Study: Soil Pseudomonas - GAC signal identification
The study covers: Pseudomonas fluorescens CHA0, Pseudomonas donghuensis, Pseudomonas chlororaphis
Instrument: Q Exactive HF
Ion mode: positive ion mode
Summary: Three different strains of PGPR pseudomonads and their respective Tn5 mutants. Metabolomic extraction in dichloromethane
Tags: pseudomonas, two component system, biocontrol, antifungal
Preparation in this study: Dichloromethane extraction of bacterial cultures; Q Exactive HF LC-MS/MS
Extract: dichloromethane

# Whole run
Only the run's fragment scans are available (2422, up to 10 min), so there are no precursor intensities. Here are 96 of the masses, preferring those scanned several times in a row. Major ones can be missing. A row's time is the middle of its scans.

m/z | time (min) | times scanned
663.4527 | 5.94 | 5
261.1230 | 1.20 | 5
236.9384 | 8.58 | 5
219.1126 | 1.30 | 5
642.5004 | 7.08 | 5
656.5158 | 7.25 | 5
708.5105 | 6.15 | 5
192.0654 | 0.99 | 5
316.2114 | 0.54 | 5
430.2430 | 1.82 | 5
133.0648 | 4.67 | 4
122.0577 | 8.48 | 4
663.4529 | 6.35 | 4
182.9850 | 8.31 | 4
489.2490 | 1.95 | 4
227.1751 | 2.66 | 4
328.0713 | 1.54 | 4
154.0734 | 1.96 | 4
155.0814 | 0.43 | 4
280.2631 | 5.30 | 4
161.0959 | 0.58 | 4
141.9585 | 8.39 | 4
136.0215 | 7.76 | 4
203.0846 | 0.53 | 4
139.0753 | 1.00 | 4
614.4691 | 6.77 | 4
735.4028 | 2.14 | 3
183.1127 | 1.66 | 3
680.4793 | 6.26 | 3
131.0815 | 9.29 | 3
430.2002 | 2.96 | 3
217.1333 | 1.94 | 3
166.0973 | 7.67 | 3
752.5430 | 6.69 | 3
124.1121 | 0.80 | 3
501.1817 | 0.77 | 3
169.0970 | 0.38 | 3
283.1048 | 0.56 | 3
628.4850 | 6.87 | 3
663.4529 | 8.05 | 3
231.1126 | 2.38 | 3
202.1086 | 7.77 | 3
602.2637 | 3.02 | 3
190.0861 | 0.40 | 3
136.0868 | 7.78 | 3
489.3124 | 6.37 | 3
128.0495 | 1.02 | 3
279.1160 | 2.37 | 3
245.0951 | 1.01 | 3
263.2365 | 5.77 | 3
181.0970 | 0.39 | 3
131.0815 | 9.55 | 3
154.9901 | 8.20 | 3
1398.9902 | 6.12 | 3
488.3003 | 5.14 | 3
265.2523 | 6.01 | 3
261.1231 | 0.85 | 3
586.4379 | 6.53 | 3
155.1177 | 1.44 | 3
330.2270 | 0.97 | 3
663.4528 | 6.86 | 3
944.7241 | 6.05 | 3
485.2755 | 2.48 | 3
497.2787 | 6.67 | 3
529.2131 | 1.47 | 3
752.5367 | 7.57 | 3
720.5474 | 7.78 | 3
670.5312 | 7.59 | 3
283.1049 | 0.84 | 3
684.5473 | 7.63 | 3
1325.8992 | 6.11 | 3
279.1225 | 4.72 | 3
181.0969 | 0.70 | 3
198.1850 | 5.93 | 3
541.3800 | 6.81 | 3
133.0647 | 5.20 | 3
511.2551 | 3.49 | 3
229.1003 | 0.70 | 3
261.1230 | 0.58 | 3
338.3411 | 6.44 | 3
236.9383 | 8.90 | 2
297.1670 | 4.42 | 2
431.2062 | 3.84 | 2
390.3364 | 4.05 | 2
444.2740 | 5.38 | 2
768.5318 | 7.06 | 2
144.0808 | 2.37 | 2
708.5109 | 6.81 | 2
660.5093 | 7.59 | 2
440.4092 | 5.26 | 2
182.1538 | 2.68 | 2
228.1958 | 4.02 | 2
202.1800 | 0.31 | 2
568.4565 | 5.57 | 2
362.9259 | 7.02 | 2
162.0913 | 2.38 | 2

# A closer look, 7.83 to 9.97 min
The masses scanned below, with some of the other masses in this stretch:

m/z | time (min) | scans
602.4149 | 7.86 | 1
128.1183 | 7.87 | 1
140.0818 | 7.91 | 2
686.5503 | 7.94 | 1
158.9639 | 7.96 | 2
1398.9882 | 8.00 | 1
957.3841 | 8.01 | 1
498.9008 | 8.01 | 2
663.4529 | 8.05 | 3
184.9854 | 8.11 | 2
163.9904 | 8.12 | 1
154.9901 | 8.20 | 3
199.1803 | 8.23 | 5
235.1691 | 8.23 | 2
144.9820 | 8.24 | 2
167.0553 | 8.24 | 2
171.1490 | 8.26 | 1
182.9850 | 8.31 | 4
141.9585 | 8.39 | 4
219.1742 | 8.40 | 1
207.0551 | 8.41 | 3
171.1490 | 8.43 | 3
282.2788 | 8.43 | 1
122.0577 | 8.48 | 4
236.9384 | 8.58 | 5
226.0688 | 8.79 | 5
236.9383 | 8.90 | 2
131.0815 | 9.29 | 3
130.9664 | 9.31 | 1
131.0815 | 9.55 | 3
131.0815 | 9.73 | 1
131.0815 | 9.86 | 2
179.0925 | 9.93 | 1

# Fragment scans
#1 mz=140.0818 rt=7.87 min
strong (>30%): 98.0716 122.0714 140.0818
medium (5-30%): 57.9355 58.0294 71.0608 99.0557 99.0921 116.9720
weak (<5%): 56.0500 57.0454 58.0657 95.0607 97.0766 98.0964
Likely formula C6H9N3O ([M+H]+, ion C6H10N3O+). (p = 0.84).
Fragment ions: 140.0818 precursor | 122.0714 C6H8N3+ loss of H2O | 99.0557 C4H7N2O+ loss of C2H3N | 98.0716 C4H8N3+ loss of C2H2O | 97.0766 C5H9N2+ loss of HNCO | 95.0607 C5H7N2+ loss of CH3NO | 71.0608 C3H7N2+ loss of C3H3NO | 58.0294 C2H4NO+ loss of C4H6N2 | 57.0454 C2H5N2+ loss of C4H5NO | 56.0500 C3H6N+ loss of C3H4N2O

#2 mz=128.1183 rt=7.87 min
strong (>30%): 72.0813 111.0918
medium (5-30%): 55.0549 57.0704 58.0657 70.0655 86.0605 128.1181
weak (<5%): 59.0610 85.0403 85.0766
Likely formula C6H13N3 ([M+H]+, ion C6H14N3+). (p = 0.94).
Fragment ions: 128.1181 precursor | 111.0918 C6H11N2+ loss of NH3 | 72.0813 C4H10N+ loss of C2H4N2 | 70.0655 C4H8N+ loss of C2H6N2 | 58.0657 C3H8N+ loss of C3H6N2 | 57.0704 C4H9+ loss of C2H5N3 | 55.0549 C4H7+ loss of C2H7N3

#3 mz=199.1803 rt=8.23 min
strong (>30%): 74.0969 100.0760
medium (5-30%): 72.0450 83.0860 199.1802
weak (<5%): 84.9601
Likely formula C11H22N2O ([M+H]+, ion C11H23N2O+). (p = 0.96).
Fragment ions: 199.1802 precursor | 100.0760 C5H10NO+ loss of C6H13N | 83.0860 C6H11+ | 74.0969 C4H12N+ | 72.0450 C3H6NO+
Possible structures for C11H22N2O [M+H]+ (probability): 3-cyclohexyl-1,1-diethylurea, CCN(CC)C(=O)NC1CCCCC1 (0.20) | something else (0.80)

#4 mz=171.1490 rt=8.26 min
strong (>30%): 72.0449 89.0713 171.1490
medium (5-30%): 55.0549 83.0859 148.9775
Likely formula C9H18N2O ([M+H]+, ion C9H19N2O+). (p = 0.91).
Fragment ions: 171.1490 precursor | 89.0713 C3H9N2O+ loss of C6H10 | 83.0859 C6H11+ loss of C3H8N2O | 72.0449 C3H6NO+ loss of C6H13N | 55.0549 C4H7+
Possible structures for C9H18N2O [M+H]+ (probability): 3-Cyclohexyl-1,1-dimethylurea, CN(C)C(=O)NC1CCCCC1 (0.28) | something else (0.72)

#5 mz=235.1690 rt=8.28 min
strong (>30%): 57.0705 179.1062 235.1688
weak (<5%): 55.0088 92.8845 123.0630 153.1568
Likely formula C15H22O2 ([M+H]+, ion C15H23O2+). (p = 0.96).
Fragment ions: 235.1688 precursor | 179.1062 C11H15O2+ loss of C4H8 | 57.0705 C4H9+
Possible structures for C15H22O2 [M+H]+ (probability): 3,5-Ditert-butyl-4-hydroxybenzaldehyde, CC(C)(C)c1cc(C=O)cc(C(C)(C)C)c1O (0.49) | 3,5-Di-tert-butylsalicylaldehyde, CC(C)(C)c1cc(C=O)c(O)c(C(C)(C)C)c1 (0.09) | something else (0.42)

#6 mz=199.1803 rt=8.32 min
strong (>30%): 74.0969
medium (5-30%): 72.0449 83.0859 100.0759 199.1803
Likely formula C11H22N2O ([M+H]+, ion C11H23N2O+). (p = 0.96). Class: Organic carbonic acids and derivatives.
Fragment ions: 199.1803 precursor | 100.0759 C5H10NO+ loss of C6H13N | 83.0859 C6H11+ | 74.0969 C4H12N+ | 72.0449 C3H6NO+
Possible structures for C11H22N2O [M+H]+ (probability): 3-cyclohexyl-1,1-diethylurea, CCN(CC)C(=O)NC1CCCCC1 (0.20) | something else (0.80)

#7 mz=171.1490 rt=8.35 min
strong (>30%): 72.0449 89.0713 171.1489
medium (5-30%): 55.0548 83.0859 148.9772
Likely formula C9H18N2O ([M+H]+, ion C9H19N2O+). (p = 0.90).
Fragment ions: 171.1489 precursor | 89.0713 C3H9N2O+ loss of C6H10 | 83.0859 C6H11+ loss of C3H8N2O | 72.0449 C3H6NO+ loss of C6H13N | 55.0548 C4H7+
Possible structures for C9H18N2O [M+H]+ (probability): 3-Cyclohexyl-1,1-dimethylurea, CN(C)C(=O)NC1CCCCC1 (0.28) | something else (0.72)

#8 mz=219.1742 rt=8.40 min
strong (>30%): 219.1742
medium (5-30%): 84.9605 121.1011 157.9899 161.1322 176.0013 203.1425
Composition C15H23O+; not identified further. (p = 0.93).
Fragment ions: 219.1742 precursor | 203.1425 C14H19O+ loss of CH4 | 161.1322 C12H17+ loss of C3H6O | 121.1011 C9H13+ loss of C6H10O
Possible structures for C15H22O [M+H]+ (probability): C=C(C)C1(CCC=C=O)CCC(C)=CC1C (0.10) | alpha-Santalal, CC(C=O)=CCCC1(C)C2CC3C(C2)C31C (0.04) | something else (0.86)

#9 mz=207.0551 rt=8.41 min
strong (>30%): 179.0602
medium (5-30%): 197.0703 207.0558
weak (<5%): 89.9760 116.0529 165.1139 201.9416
[M+H-H2O]+ of C13H8N2O2: phenazine-1-carboxylic acid, O=C(O)c1cccc2nc3ccccc3nc12. (p = 0.96).
Fragment ions: 207.0558 precursor | 179.0602 C12H7N2+ loss of CO
Possible structures for C13H8N2O2 [M+H-H2O]+ (probability): phenazine-1-carboxylic acid, O=C(O)c1cccc2nc3ccccc3nc12 (0.96) | something else (0.04)

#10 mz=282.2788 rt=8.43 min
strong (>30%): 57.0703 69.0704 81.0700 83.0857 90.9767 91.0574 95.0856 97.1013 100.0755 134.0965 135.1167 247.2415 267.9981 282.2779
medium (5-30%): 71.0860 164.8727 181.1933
Likely formula C18H35NO ([M+H]+, ion C18H36NO+). (p = 0.76).
Fragment ions: 282.2779 precursor | 247.2415 C18H31+ loss of H2O + NH3 | 135.1167 C10H15+ | 100.0755 C5H10NO+ | 97.1013 C7H13+ | 95.0856 C7H11+ | 83.0857 C6H11+ | 81.0700 C6H9+ | 71.0860 C5H11+ | 69.0704 C5H9+ | 57.0703 C4H9+

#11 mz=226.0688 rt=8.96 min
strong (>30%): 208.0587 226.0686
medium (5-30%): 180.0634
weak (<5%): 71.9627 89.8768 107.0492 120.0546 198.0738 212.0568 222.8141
Ion formula probably C13H9N2O2+. The selected precursor is its M+1 isotope peak.

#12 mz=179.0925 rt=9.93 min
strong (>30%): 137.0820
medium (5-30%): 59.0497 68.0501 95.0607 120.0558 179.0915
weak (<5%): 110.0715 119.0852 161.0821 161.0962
Composition C8H11N4O+; not identified further. (p = 1.00).
Fragment ions: 179.0915 precursor | 137.0820 C6H9N4+ loss of C2H2O | 120.0558 C6H6N3+ loss of C2H5NO | 95.0607 C5H7N2+ loss of C3H4N2O | 68.0501 C4H6N+ | 59.0497 C3H7O+

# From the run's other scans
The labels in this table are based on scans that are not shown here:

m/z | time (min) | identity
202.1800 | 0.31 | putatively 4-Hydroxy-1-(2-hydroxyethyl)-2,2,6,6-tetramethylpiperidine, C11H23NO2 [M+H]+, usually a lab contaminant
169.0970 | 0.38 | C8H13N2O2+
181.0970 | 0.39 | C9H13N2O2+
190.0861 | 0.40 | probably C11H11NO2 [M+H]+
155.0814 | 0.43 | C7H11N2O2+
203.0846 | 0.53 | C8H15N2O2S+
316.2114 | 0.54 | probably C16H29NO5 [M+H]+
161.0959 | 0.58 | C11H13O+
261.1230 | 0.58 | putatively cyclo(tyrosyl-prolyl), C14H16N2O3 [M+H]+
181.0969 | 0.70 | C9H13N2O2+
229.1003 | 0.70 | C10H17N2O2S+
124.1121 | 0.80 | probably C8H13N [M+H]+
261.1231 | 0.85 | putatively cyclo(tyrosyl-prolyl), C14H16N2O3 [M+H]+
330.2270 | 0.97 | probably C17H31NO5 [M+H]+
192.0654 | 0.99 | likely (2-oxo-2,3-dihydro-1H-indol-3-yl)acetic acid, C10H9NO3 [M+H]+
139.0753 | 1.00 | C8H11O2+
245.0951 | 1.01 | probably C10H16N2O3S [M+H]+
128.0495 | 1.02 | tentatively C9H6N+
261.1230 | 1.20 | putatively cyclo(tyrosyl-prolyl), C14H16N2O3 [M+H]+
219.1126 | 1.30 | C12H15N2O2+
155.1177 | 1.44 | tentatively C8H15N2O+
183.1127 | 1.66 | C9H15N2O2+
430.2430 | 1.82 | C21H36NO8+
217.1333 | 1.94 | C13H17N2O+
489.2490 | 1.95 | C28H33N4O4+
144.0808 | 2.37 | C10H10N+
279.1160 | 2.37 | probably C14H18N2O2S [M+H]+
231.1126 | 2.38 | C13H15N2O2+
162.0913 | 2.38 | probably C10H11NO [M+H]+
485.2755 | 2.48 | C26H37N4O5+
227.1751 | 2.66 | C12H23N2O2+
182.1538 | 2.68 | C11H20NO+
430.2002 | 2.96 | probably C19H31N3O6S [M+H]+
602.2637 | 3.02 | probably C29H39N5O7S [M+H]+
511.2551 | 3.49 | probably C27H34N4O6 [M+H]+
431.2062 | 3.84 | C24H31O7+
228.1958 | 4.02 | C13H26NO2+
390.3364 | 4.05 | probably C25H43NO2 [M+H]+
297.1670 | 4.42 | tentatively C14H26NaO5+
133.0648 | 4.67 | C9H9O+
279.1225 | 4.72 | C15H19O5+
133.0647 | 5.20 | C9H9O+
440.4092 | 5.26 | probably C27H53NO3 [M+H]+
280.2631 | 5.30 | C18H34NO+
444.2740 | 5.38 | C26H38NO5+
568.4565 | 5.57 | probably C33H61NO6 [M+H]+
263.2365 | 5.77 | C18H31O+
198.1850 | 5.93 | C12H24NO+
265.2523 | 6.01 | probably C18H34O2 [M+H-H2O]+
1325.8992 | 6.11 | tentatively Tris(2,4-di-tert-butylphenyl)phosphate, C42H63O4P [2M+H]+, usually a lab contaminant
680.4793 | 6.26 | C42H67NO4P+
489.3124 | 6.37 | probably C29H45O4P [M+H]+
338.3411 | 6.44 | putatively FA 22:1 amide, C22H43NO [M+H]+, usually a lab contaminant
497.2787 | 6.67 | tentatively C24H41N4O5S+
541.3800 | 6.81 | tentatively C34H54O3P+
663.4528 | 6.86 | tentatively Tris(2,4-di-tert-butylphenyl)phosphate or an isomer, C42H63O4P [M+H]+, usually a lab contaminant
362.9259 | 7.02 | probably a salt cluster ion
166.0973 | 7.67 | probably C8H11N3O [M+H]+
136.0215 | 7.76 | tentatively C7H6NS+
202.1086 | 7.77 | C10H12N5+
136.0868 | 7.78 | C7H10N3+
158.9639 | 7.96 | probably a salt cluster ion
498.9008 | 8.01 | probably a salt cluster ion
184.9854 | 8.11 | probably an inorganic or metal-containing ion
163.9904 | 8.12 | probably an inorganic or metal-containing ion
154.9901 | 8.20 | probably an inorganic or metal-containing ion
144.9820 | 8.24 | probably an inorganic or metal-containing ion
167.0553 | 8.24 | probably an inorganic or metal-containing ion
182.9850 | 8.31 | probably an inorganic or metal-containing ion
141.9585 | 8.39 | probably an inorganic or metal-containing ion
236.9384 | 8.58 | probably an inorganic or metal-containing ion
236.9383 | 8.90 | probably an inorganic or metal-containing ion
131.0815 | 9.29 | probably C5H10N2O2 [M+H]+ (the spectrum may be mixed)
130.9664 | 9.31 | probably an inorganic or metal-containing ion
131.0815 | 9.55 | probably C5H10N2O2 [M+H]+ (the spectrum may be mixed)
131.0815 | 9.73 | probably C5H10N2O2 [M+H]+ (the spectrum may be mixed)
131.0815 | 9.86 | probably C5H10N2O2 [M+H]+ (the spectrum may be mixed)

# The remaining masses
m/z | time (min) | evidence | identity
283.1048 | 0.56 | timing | probably [M+Na]+ of the molecule that gives 261.1230 (putatively cyclo(tyrosyl-prolyl))
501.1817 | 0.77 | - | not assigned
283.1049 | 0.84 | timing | probably [M+Na]+ of the molecule that gives 261.1231 (putatively cyclo(tyrosyl-prolyl))
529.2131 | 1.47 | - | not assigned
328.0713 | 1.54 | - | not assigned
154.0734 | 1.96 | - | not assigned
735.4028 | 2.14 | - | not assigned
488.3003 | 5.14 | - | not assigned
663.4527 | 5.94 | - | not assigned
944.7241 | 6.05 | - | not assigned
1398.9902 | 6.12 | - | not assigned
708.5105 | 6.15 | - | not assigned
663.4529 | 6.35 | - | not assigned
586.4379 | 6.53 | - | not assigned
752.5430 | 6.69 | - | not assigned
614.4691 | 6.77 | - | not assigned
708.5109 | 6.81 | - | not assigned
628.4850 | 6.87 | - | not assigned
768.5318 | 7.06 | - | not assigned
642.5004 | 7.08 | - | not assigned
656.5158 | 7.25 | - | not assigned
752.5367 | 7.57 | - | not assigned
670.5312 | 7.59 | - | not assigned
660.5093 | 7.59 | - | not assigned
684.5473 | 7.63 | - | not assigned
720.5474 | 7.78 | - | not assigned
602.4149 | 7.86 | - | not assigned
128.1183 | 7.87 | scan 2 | probably C6H13N3 [M+H]+
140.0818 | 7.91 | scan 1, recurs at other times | probably C6H9N3O [M+H]+ (perhaps background, or a peak's tail)
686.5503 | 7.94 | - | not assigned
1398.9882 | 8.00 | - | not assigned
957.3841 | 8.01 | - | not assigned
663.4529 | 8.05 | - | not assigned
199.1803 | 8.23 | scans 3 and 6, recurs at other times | probably C11H22N2O [M+H]+ (perhaps background, or a peak's tail)
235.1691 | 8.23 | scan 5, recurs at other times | probably C15H22O2 [M+H]+ (perhaps background, or a peak's tail)
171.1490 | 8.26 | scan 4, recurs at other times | probably C9H18N2O [M+H]+ (perhaps background, or a peak's tail)
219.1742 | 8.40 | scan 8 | C15H23O+
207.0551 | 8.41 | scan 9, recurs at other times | phenazine-1-carboxylic acid, C13H8N2O2 [M+H-H2O]+ (perhaps background, or a peak's tail)
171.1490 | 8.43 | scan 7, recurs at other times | probably C9H18N2O [M+H]+ (perhaps background, or a peak's tail)
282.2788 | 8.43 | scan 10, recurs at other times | probably C18H35NO [M+H]+ (perhaps background, or a peak's tail)
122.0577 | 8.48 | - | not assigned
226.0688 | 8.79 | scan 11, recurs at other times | perhaps an isotope peak of C13H9N2O2+ (perhaps background, or a peak's tail)
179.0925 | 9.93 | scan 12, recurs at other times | C8H11N4O+ (perhaps background, or a peak's tail)

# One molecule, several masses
- At 0.58 min, 2 masses probably come from one molecule, putatively cyclo(tyrosyl-prolyl) (C14H16N2O3): 261.1230 [M+H]+ and 283.1048 [M+Na]+.
- At 0.85 min, 2 masses probably come from one molecule, putatively cyclo(tyrosyl-prolyl) (C14H16N2O3): 261.1231 [M+H]+ and 283.1049 [M+Na]+.